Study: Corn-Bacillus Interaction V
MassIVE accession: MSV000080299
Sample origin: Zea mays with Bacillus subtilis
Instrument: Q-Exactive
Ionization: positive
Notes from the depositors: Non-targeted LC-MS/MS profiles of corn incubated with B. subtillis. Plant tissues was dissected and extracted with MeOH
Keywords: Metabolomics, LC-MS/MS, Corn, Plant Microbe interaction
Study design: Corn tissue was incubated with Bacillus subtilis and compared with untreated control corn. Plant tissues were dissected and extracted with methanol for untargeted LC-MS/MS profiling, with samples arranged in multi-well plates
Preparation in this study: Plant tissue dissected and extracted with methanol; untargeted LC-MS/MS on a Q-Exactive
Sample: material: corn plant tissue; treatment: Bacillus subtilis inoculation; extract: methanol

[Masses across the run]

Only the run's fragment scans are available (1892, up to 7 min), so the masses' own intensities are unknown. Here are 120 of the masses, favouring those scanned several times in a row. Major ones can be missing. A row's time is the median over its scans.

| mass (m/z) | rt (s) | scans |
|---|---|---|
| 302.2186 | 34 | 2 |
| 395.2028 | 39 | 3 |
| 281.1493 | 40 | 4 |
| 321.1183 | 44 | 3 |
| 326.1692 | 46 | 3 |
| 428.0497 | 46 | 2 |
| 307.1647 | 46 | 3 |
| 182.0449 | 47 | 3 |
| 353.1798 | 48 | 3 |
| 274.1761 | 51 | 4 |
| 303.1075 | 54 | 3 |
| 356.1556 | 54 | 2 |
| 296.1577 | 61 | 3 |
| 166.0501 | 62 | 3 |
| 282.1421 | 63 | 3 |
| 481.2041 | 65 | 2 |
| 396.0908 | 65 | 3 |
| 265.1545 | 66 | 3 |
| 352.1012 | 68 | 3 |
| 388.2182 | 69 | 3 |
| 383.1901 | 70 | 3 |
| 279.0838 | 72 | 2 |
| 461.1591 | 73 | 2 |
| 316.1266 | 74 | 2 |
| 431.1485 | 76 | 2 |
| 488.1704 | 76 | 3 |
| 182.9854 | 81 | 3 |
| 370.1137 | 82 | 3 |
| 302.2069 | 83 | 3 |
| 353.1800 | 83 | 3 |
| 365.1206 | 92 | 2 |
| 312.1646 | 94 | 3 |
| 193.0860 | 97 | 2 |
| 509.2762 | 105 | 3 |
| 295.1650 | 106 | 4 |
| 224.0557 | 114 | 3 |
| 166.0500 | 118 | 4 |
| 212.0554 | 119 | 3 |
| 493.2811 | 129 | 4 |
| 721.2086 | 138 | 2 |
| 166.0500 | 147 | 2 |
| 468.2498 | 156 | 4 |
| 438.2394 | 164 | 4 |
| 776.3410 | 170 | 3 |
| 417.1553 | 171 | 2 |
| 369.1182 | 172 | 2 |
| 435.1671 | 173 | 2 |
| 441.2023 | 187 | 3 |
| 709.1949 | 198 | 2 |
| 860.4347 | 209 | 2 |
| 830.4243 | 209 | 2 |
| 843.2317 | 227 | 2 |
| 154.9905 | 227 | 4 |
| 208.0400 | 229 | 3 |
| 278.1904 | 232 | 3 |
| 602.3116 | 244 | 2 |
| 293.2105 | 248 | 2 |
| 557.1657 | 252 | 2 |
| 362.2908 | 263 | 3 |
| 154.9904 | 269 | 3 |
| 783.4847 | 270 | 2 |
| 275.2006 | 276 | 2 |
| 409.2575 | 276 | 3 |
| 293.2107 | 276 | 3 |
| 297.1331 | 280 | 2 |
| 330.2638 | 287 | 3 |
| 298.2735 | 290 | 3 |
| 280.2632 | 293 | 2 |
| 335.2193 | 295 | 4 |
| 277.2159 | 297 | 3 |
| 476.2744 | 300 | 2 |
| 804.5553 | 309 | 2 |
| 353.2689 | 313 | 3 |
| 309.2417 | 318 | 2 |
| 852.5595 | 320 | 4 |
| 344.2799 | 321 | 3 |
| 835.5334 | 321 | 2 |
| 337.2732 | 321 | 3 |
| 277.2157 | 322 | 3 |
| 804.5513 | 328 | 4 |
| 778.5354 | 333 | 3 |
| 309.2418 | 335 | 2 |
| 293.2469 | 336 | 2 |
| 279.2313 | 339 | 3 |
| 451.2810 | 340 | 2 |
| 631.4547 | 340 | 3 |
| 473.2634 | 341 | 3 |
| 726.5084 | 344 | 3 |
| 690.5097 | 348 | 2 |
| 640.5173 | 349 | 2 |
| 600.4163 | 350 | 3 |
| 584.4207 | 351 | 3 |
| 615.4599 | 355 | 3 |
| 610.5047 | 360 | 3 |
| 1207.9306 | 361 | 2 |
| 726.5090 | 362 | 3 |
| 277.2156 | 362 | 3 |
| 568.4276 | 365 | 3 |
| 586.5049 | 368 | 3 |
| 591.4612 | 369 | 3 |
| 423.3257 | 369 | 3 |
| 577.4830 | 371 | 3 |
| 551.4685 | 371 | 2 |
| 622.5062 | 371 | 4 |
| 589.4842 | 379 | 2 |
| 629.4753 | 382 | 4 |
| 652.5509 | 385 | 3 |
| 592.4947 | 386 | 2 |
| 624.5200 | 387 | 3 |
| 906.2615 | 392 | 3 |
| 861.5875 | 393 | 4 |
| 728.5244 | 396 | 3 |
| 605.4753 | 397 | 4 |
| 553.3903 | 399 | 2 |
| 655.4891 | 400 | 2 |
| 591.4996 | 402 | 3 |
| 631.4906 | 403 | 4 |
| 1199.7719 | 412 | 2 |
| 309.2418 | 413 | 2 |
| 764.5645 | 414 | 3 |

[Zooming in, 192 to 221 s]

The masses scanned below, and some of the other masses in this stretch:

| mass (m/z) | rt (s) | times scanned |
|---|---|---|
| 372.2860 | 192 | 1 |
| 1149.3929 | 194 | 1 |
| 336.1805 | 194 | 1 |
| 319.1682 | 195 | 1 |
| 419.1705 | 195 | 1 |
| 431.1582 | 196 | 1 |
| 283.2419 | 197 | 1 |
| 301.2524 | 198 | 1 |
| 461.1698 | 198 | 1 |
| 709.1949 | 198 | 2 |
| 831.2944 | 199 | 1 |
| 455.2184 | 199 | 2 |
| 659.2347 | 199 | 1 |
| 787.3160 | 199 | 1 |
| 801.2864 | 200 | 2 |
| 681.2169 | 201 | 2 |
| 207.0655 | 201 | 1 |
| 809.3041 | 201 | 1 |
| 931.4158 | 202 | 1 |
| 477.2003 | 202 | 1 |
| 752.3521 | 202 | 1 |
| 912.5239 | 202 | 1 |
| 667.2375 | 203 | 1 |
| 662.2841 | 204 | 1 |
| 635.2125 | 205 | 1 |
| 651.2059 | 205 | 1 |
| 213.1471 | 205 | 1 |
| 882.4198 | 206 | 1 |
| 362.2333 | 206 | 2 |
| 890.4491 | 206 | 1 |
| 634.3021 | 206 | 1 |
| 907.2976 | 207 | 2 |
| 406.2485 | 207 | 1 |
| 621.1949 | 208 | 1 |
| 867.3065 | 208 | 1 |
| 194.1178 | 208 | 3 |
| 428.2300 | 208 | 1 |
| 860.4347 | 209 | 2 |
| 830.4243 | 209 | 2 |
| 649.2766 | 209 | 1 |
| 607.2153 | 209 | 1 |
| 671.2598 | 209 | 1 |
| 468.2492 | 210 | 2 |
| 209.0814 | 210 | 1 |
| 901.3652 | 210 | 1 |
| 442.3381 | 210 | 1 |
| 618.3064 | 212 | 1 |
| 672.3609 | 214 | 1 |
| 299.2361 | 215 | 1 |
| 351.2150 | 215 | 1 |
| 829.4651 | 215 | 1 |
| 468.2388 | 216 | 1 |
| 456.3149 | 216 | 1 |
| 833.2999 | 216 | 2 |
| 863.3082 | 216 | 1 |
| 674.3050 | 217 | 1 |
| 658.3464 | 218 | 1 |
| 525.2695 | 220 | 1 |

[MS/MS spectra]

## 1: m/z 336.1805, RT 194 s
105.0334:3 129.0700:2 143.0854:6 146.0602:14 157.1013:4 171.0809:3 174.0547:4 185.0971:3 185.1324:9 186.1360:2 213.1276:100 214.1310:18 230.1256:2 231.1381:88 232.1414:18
Ion formula C18H26NO5+; adduct and structure open. Confidence 1.00.
Annotated peaks: 143.0854: C11H11+; 146.0602: C9H8NO+; 185.1324: C14H17+; 213.1276: C15H17O+; 231.1381: C15H19O2+

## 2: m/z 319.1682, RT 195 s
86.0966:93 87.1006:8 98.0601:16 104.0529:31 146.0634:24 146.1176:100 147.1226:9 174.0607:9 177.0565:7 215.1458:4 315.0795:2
Likely formula C14H26N2O4S ([M+H]+, ion C14H27N2O4S+). Confidence 0.97. Likely class: Carboxylic acids and derivatives.
Ranked candidates for C14H26N2O4S [M+H]+: COC(=O)C(CC(C)C)NC(=O)C(CCSC)NC(C)=O (in silico), p=0.20; other, p=0.80
Annotated peaks: 86.0966: C5H12N+; 98.0601: C5H8NO+; 104.0529: C4H10NS+; 146.0634: C6H12NOS+; 146.1176: C7H16NO2+

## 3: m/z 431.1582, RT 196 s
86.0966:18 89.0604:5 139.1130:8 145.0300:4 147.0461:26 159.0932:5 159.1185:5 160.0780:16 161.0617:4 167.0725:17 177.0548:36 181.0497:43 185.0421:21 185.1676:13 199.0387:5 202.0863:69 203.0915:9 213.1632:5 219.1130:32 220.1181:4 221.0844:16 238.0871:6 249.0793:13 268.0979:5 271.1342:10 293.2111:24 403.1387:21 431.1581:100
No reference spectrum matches. Formula: undetermined. Low-mass fragments fit 89.0604 C4H9O2+, 86.0966 C5H12N+. Commonly read as 86.0966 (leucine or isoleucine immonium), though other structures fit.

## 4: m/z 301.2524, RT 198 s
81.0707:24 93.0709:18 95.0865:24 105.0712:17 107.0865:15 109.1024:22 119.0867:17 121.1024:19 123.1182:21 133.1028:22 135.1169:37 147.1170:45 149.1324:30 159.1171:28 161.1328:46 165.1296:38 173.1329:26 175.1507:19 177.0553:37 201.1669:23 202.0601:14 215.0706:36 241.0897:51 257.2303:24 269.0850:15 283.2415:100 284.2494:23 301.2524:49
Ion formula C21H33O+; adduct and structure open. Confidence 1.00.
Annotated peaks: 81.0707: C6H9+; 93.0709: C7H9+; 95.0865: C7H11+; 107.0865: C8H11+; 135.1169: C10H15+; 147.1170: C11H15+; 149.1324: C11H17+; 159.1171: C12H15+; 161.1328: C12H17+; 173.1329: C13H17+; 283.2415: C21H31+ loss of H2O; 284.2494: C21H32+•; 301.2524: C21H33O+ precursor

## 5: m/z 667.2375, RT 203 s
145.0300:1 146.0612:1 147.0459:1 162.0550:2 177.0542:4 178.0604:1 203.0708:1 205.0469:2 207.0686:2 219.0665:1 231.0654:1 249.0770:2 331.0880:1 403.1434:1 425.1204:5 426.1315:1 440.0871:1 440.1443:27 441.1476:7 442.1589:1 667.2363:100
Tentatively COc1cc(C(O)C(CO)Oc2c(OC)cc(C3OCC4C(c5cc(OC)c(O)c(OC)c5)OCC34)cc2OC)cc(OC)c1O or a related isomer (C33H40O13, [M+Na]+). Confidence 0.50. Likely class: Furanoid lignans.
Ranked candidates for C33H40O13 [M+Na]+: COc1cc(C(O)C(CO)Oc2c(OC)cc(C3OCC4C(c5cc(OC)c(O)c(OC)c5)OCC34)cc2OC)cc(OC)c1O, p=0.11; COc1cc(C2OCC3C(c4cc(OC)c(OC(CO)C(O)c5ccc(OC)c(O)c5OC)c(OC)c4)OCC23)cc(OC)c1O, p=0.03; other, p=0.86
Annotated peaks: 177.0542: C10H9O3+; 203.0708: C12H11O3+; 205.0469: C9H10NaO4+; 219.0665: C12H11O4+; 249.0770: C13H13O5+; 331.0880: C10H19O12+; 425.1204: C21H22NaO8+; 667.2363: C33H40NaO13+ precursor

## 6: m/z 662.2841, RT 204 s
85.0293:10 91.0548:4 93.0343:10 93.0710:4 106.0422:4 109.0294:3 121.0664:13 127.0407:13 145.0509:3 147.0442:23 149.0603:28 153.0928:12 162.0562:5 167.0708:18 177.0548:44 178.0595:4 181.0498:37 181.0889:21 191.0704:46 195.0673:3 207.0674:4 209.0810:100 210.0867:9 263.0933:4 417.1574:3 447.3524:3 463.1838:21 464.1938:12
Comes out with scan 5, and together they fit one molecule, C33H40O13, as [M+Na]+ there and [M+NH4]+ here. That would make the ion C33H44NO13+.
Annotated peaks: 85.0293: C4H5O2+; 93.0343: C6H5O+; 147.0442: C9H7O2+; 149.0603: C9H9O2+; 167.0708: C9H11O3+; 177.0548: C10H9O3+; 181.0498: C9H9O4+; 181.0889: C13H11N+•; 191.0704: C11H11O3+; 209.0810: C11H13O4+; 464.1938: C23H30NO9+

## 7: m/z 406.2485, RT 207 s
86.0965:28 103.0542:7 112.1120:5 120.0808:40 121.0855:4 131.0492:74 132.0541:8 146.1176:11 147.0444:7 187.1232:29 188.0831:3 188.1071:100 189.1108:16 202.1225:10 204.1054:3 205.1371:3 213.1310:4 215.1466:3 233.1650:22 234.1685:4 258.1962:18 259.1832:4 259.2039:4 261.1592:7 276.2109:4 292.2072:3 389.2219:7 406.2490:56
Likely formula C25H31N3O2 ([M+H]+, ion C25H32N3O2+). Confidence 0.94.
Ranked candidates for C25H31N3O2 [M+H]+: Maytenine, O=C(C=Cc1ccccc1)NCCCCNCCCNC(=O)C=Cc1ccccc1, p=0.26; NCCCCN(CCCNC(=O)C=Cc1ccccc1)C(=O)C=Cc1ccccc1 (in silico), p=0.07; other, p=0.67
Annotated peaks: 86.0965: C5H12N+; 103.0542: C8H7+; 112.1120: C7H14N+; 120.0808: C8H10N+; 131.0492: C9H7O+; 146.1176: C7H16NO2+; 147.0444: C9H7O2+; 187.1232: C12H15N2+; 188.1071: C12H14NO+; 202.1225: C13H16NO+; 233.1650: C14H21N2O+; 258.1962: C16H24N3+; 261.1592: C15H21N2O2+; 389.2219: C25H29N2O2+ loss of NH3; 406.2490: C25H32N3O2+ precursor

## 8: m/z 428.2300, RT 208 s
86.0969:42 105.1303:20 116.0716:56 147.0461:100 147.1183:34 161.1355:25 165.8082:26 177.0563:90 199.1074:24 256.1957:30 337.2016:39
Elutes with scan 7, and together they fit one molecule, C25H31N3O2, as [M+H]+ there and [M+Na]+ here. So this ion is probably C25H31N3NaO2+.

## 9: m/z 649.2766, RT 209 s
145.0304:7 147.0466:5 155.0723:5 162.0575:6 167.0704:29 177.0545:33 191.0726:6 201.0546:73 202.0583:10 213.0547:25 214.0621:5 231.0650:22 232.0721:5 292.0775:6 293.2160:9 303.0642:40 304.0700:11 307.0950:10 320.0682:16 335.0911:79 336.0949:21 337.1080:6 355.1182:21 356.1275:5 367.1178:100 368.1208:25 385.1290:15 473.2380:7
Likely formula C35H40N2O10 ([M+H]+, ion C35H41N2O10+). Confidence 0.85.
Ranked candidates for C35H40N2O10 [M+H]+: COc1cc(C=CC(=O)NCCCCNC(=O)C=Cc2cc(OC)c3c(c2)C(CO)C(c2cc(OC)c(O)c(OC)c2)O3)ccc1O (in silico), p=0.10; other, p=0.90
Annotated peaks: 167.0704: C9H11O3+; 177.0545: C10H9O3+; 201.0546: C12H9O3+; 213.0547: C13H9O3+; 231.0650: C13H11O4+; 303.0642: C19H11O4+; 307.0950: C19H15O4+; 320.0682: C19H12O5+•; 335.0911: C20H15O5+; 337.1080: C20H17O5+; 355.1182: C20H19O6+; 356.1275: C23H18NO3+; 367.1178: C21H19O6+; 385.1290: C21H21O7+

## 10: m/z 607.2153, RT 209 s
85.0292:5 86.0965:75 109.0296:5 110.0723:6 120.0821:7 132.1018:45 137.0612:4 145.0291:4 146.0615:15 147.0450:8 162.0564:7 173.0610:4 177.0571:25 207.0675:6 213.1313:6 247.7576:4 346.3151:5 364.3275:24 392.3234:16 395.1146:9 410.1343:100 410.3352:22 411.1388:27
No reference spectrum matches. Formula: undetermined. Low-mass fragments fit 86.0965 C5H12N+, 85.0292 C4H5O2+. Commonly read as 86.0965 (leucine or isoleucine immonium), though other structures fit.

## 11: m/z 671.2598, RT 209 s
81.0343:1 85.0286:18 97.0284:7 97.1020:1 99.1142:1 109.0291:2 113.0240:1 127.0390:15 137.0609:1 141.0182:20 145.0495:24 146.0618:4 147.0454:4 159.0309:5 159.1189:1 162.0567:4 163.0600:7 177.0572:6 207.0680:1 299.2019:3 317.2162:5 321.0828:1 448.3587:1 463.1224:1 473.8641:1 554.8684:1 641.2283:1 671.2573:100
Comes out with scan 9, and together they fit one molecule, C35H40N2O10, as [M+H]+ there and [M+Na]+ here. The ion is then C35H40N2NaO10+.
Annotated peaks: 81.0343: C5H5O+; 85.0286: C4H5O2+; 97.0284: C5H5O2+; 97.1020: C7H13+; 109.0291: C6H5O2+; 113.0240: C5H5O3+; 127.0390: C6H7O3+; 141.0182: C6H5O4+; 145.0495: C6H9O4+; 159.0309: C9H5NO2+•; 163.0600: C6H11O5+; 177.0572: C13H7N+•; 299.2019: C20H27O2+; 671.2573: C35H40N2NaO10+ precursor

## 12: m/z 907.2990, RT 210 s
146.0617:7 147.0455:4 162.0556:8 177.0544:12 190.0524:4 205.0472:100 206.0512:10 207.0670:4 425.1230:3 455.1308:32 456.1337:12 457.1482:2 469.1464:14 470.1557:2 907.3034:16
Best ion formula, uncertain: C44H52NaO19+. Confidence 0.51.
Annotated peaks: 177.0544: C10H9O3+; 205.0472: C9H10NaO4+; 455.1308: C22H24NaO9+; 907.3034: C44H52NaO19+ precursor

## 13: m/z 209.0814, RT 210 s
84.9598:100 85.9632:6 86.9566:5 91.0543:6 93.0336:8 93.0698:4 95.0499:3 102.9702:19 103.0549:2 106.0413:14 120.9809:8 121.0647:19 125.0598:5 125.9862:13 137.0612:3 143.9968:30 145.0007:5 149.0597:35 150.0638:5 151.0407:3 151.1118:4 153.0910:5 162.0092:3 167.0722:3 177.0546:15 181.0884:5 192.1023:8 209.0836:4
Ion formula C11H13O4+; adduct and structure open. Some main peaks are unassigned, so the spectrum may be mixed.

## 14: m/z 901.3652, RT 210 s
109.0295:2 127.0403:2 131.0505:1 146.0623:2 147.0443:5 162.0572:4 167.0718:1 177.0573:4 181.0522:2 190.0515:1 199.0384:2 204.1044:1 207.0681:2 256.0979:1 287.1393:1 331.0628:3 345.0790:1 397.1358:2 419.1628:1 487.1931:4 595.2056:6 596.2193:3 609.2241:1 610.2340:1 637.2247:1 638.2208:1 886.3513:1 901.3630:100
Best ion formula, uncertain: C48H54N4NaO12+. Another ion of the same compound would help confirm this. Confidence 0.71.
Annotated peaks: 147.0443: C9H7O2+; 177.0573: C13H7N+•; 181.0522: C12H7NO+•; 199.0384: C12H7O3+; 207.0681: C14H9NO+•; 256.0979: C15H14NO3+; 901.3630: C48H54N4NaO12+ precursor

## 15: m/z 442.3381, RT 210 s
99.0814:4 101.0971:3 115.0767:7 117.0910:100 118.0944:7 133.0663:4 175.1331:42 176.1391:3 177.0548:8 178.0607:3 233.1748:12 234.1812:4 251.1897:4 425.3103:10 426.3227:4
Likely PPG (7), CC(O)COC(C)COC(C)COC(C)COC(C)COC(C)COC(C)CO (C21H44O8, [M+NH4]+). Confidence 0.75. Likely class: Organooxygen compounds.
Ranked candidates for C21H44O8 [M+NH4]+: PPG (7), CC(O)COC(C)COC(C)COC(C)COC(C)COC(C)COC(C)CO, p=0.75; CC(O)COCC(C)OCC(C)OCC(C)OCC(C)OCC(C)OCC(C)O, p=0.04; other, p=0.21
Annotated peaks: 99.0814: C6H11O+; 117.0910: C6H13O2+; 175.1331: C9H19O3+; 233.1748: C12H25O4+; 425.3103: C21H45O8+ loss of NH3

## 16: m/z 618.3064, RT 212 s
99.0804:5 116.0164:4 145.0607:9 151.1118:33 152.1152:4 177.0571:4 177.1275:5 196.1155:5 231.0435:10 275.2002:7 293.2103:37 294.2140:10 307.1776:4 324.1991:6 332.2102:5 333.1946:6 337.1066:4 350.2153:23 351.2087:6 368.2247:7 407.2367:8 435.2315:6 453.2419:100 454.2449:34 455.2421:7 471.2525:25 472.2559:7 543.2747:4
Best ion formula, uncertain: C28H48N3O10S+. Confidence 0.67.
Ranked candidates for C28H47N3O10S [M+H]+: CCCCCC(O)C(C=CC(=O)CCCCCCCC(=O)O)SCC(NC(=O)CCC(N)C(=O)O)C(=O)NCC(=O)O (in silico), p=0.13; other, p=0.87
Annotated peaks: 99.0804: C6H11O+; 145.0607: C5H9N2O3+; 151.1118: C10H15O+; 177.1275: C12H17O+; 196.1155: C11H18NS+; 275.2002: C18H27O2+; 293.2103: C18H29O3+; 324.1991: C18H30NO2S+; 333.1946: C22H25N2O+; 351.2087: C19H31N2O2S+; 368.2247: C20H34NO3S+; 471.2525: C23H39N2O6S+; 543.2747: C26H43N2O8S+ loss of C2H5NO2

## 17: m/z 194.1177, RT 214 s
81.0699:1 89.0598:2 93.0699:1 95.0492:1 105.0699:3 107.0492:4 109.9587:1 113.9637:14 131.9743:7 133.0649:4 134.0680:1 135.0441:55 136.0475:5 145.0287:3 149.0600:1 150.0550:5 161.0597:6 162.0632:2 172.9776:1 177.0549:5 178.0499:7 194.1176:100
Best ion formula, uncertain: C11H16NO2+. Confidence 0.79.
Annotated peaks: 105.0699: C8H9+ loss of C3H7NO2; 107.0492: C7H7O+ loss of C4H9NO; 133.0649: C9H9O+ loss of C2H7NO; 135.0441: C8H7O2+ loss of C3H9N; 150.0550: C8H8NO2+ loss of C3H8; 194.1176: C11H16NO2+ precursor

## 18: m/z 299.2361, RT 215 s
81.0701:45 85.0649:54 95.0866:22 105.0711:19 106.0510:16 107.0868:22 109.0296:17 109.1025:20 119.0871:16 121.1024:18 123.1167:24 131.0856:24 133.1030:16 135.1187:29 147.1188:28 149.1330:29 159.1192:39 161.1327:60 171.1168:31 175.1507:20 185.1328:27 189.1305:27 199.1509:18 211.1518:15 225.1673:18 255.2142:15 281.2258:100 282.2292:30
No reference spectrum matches. Tentative formulas, best first: C21H31O+, score 0.88. Under C21H31O+: fragment formulas: 281.2258 C21H29+, 185.1328 C14H17+, 171.1168 C13H15+, 161.1327 C12H17+, 149.1330 C11H17+, 131.0856 C10H11+, 123.1167 C9H15+, 85.0649 C5H9O+, 81.0701 C6H9+. Losses from the precursor: H2O to 281.2258.

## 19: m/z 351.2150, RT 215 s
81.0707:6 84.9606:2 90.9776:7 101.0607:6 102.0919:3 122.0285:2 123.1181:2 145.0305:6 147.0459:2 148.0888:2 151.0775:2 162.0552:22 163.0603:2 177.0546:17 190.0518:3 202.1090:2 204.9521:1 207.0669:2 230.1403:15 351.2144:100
Best ion formula, uncertain: C20H31O5+. A better scan would help confirm this.

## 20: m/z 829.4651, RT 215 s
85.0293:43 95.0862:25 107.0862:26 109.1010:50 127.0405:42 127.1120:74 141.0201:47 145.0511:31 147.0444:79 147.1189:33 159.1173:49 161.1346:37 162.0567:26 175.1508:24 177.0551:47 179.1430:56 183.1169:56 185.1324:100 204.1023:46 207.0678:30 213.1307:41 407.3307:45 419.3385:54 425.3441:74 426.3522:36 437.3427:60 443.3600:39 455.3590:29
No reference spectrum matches. Formula: undetermined. Low-mass fragments fit 159.1173 C12H15+, 127.1120 C8H15O+, 109.1010 C8H13+, 107.0862 C8H11+, 95.0862 C7H11+, 85.0293 C4H5O2+.

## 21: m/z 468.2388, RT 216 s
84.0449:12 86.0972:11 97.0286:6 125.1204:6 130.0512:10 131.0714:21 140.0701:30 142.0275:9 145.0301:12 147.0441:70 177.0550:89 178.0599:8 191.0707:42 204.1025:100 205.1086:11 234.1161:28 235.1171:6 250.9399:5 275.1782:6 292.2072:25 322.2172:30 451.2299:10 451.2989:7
Best ion formula, uncertain: C27H34NO6+. Confidence 0.86.
Annotated peaks: 84.0449: C4H6NO+; 86.0972: C5H12N+; 97.0286: C5H5O2+; 140.0701: C7H10NO2+; 147.0441: C9H7O2+; 177.0550: C10H9O3+; 191.0707: C11H11O3+; 204.1025: C12H14NO2+; 275.1782: C21H23+; 292.2072: C21H26N+; 322.2172: C22H28NO+

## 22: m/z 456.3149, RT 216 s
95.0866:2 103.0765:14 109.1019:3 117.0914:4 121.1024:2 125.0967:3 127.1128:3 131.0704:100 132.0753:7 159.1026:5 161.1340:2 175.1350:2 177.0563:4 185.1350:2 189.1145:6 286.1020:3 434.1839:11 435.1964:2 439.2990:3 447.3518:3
Likely formula C21H42O9 ([M+NH4]+, ion C21H46NO9+). A better scan would help confirm this. Confidence 0.72.
Annotated peaks: 117.0914: C6H13O2+; 131.0704: C6H11O3+

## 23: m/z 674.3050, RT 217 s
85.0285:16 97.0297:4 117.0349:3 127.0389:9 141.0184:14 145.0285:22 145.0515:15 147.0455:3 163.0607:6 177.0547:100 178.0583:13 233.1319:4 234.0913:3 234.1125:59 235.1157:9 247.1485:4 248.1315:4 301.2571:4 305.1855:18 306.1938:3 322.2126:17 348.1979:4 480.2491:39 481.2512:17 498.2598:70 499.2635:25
Tentatively N(1),N(5),N(10)-triferuloyl spermidine, COc1cc(C=CC(=O)NCCCCN(CCCNC(=O)C=Cc2ccc(O)c(OC)c2)C(=O)C=Cc2ccc(O)c(OC)c2)ccc1O (C37H43N3O9, [M+H]+). Confidence 0.52. Likely class: Cinnamic acids and derivatives.
Ranked candidates for C37H43N3O9 [M+H]+: N(1),N(5),N(10)-triferuloyl spermidine, COc1cc(C=CC(=O)NCCCCN(CCCNC(=O)C=Cc2ccc(O)c(OC)c2)C(=O)C=Cc2ccc(O)c(OC)c2)ccc1O, p=0.52; COc1cc(C=CC(=O)C(CCCNCCCN)N(C(=O)C=Cc2ccc(O)c(OC)c2)C(=O)C=Cc2ccc(O)c(OC)c2)ccc1O, p=0.04; other, p=0.44
Annotated peaks: 85.0285: C4H5O2+; 127.0389: C6H7O3+; 141.0184: C6H5O4+; 145.0285: C9H5O2+; 145.0515: C9H7NO+•; 163.0607: C6H11O5+; 177.0547: C10H9O3+; 234.1125: C13H16NO3+; 305.1855: C17H25N2O3+; 322.2126: C17H28N3O3+; 480.2491: C27H34N3O5+; 498.2598: C27H36N3O6+

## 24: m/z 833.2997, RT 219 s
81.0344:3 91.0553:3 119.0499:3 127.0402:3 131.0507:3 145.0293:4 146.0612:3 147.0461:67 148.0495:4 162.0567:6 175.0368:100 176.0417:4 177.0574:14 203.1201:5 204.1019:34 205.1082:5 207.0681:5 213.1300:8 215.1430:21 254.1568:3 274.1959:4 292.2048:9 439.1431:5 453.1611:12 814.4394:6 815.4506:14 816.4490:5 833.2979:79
Best ion formula, uncertain: C42H50NaO16+. A better scan would help confirm this. Confidence 0.72.
Ranked candidates for C42H50O16 [M+Na]+: COc1cc(C(O)C(CO)Oc2c(OC)cc(C3OCC4C(c5cc(OC)c(OC(CO)C(O)c6ccc(O)c(OC)c6)c(OC)c5)OCC34)cc2OC)ccc1O, p=0.14; COc1cc(C(O)C(CO)Oc2ccc(C(O)C(CO)Oc3c(OC)cc(C4OCC5C(c6cc(OC)c(O)c(OC)c6)OCC45)cc3OC)cc2OC)ccc1O, p=0.03; COc1cc(C(O)C(CO)Oc2c(OC)cc(C(O)C(CO)Oc3c(OC)cc(C4Oc5c(OC)cc(C=CCO)cc5C4CO)cc3OC)cc2OC)ccc1O, p=0.03; COc1cc(C(O)C(CO)Oc2c(OC)cc(C3OCC4C(c5cc(OC)c(OC(CO)C(O)c6cccc(O)c6OC)c(OC)c5)OCC34)cc2OC)ccc1O, p=0.03; other, p=0.77
Annotated peaks: 175.0368: C8H8NaO3+; 215.1430: C15H19O+; 833.2979: C42H50NaO16+ precursor

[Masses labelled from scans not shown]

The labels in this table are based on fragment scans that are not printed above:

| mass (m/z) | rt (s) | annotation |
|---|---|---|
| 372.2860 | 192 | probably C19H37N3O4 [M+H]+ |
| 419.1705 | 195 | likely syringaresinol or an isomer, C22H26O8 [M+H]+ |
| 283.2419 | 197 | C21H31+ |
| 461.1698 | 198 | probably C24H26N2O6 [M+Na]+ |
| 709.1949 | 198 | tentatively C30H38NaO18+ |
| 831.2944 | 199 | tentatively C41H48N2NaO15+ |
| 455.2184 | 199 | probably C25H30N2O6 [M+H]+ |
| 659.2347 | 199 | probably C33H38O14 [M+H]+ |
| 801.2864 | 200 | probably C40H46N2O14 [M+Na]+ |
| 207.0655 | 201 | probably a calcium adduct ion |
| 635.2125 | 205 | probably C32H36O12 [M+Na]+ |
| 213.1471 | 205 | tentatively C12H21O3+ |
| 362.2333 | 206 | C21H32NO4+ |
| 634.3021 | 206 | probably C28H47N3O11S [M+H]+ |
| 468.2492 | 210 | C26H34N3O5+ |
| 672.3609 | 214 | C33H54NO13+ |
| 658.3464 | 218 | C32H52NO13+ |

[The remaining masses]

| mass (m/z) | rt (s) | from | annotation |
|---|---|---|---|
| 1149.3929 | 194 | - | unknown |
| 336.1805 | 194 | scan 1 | C18H26NO5+ |
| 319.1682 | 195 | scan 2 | probably C14H26N2O4S [M+H]+ |
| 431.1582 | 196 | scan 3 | unknown |
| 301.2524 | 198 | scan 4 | C21H33O+ |
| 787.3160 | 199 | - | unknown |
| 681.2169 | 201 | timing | probably [M+Na]+ of the molecule that gives 659.2347 (C33H38O14) |
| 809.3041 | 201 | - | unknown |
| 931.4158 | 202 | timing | probably [2M+Na]+ of the molecule that gives 455.2184 (C25H30N2O6) |
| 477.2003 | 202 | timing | probably [M+Na]+ of the molecule that gives 455.2184 (C25H30N2O6) |
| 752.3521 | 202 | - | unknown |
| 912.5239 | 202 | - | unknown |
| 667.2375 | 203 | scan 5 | tentatively COc1cc(C(O)C(CO)Oc2c(OC)cc(C3OCC4C(c5cc(OC)c(O)c(OC)c5)OCC34)cc2OC)cc(OC)c1O or an isomer, C33H40O13 [M+Na]+ |
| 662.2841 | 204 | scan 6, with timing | probably [M+NH4]+ of the molecule that gives 667.2375 (C33H40O13) |
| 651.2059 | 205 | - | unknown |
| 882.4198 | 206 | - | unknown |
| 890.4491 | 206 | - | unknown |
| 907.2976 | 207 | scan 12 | tentatively C44H52NaO19+ |
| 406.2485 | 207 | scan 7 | probably C25H31N3O2 [M+H]+ |
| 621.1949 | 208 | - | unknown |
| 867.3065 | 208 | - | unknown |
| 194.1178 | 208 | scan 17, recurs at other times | tentatively C11H16NO2+ (perhaps background, or a peak's tail) |
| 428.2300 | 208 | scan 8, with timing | probably [M+Na]+ of the molecule that gives 406.2485 (C25H31N3O2) |
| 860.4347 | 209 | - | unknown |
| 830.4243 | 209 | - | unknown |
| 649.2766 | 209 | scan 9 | probably C35H40N2O10 [M+H]+ |
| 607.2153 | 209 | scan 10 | unknown |
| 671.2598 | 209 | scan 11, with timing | probably [M+Na]+ of the molecule that gives 649.2766 (C35H40N2O10) |
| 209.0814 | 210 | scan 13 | probably C11H13O4+ (the spectrum may be mixed) |
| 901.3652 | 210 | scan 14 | tentatively C48H54N4NaO12+ |
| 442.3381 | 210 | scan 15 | likely PPG (7), C21H44O8 [M+NH4]+, usually a lab contaminant |
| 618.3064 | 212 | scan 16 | tentatively C28H48N3O10S+ |
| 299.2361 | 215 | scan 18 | unknown |
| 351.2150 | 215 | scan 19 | tentatively C20H31O5+ |
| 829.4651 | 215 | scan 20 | unknown |
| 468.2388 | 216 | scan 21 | tentatively C27H34NO6+ |
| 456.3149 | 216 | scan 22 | probably C21H42O9 [M+NH4]+ |
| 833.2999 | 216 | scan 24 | tentatively C42H50NaO16+ |
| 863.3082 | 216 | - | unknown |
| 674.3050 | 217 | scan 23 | tentatively N(1),N(5),N(10)-triferuloyl spermidine, C37H43N3O9 [M+H]+ |
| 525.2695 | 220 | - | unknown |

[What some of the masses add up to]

- At 199 s, 3 masses probably come from one molecule, C25H30N2O6: 455.2184 [M+H]+, 477.2003 [M+Na]+ and 931.4158 [2M+Na]+.
- At 199 s, 2 masses probably come from one molecule, C33H38O14: 659.2347 [M+H]+ and 681.2169 [M+Na]+.
- At 203 s, 2 masses probably come from one molecule, tentatively COc1cc(C(O)C(CO)Oc2c(OC)cc(C3OCC4C(c5cc(OC)c(O)c(OC)c5)OCC34)cc2OC)cc(OC)c1O or an isomer (C33H40O13): 667.2375 [M+Na]+ and 662.2841 [M+NH4]+.
- At 207 s, 2 masses probably come from one molecule, C25H31N3O2: 406.2485 [M+H]+ and 428.2300 [M+Na]+.
- At 209 s, 2 masses probably come from one molecule, C35H40N2O10: 649.2766 [M+H]+ and 671.2598 [M+Na]+.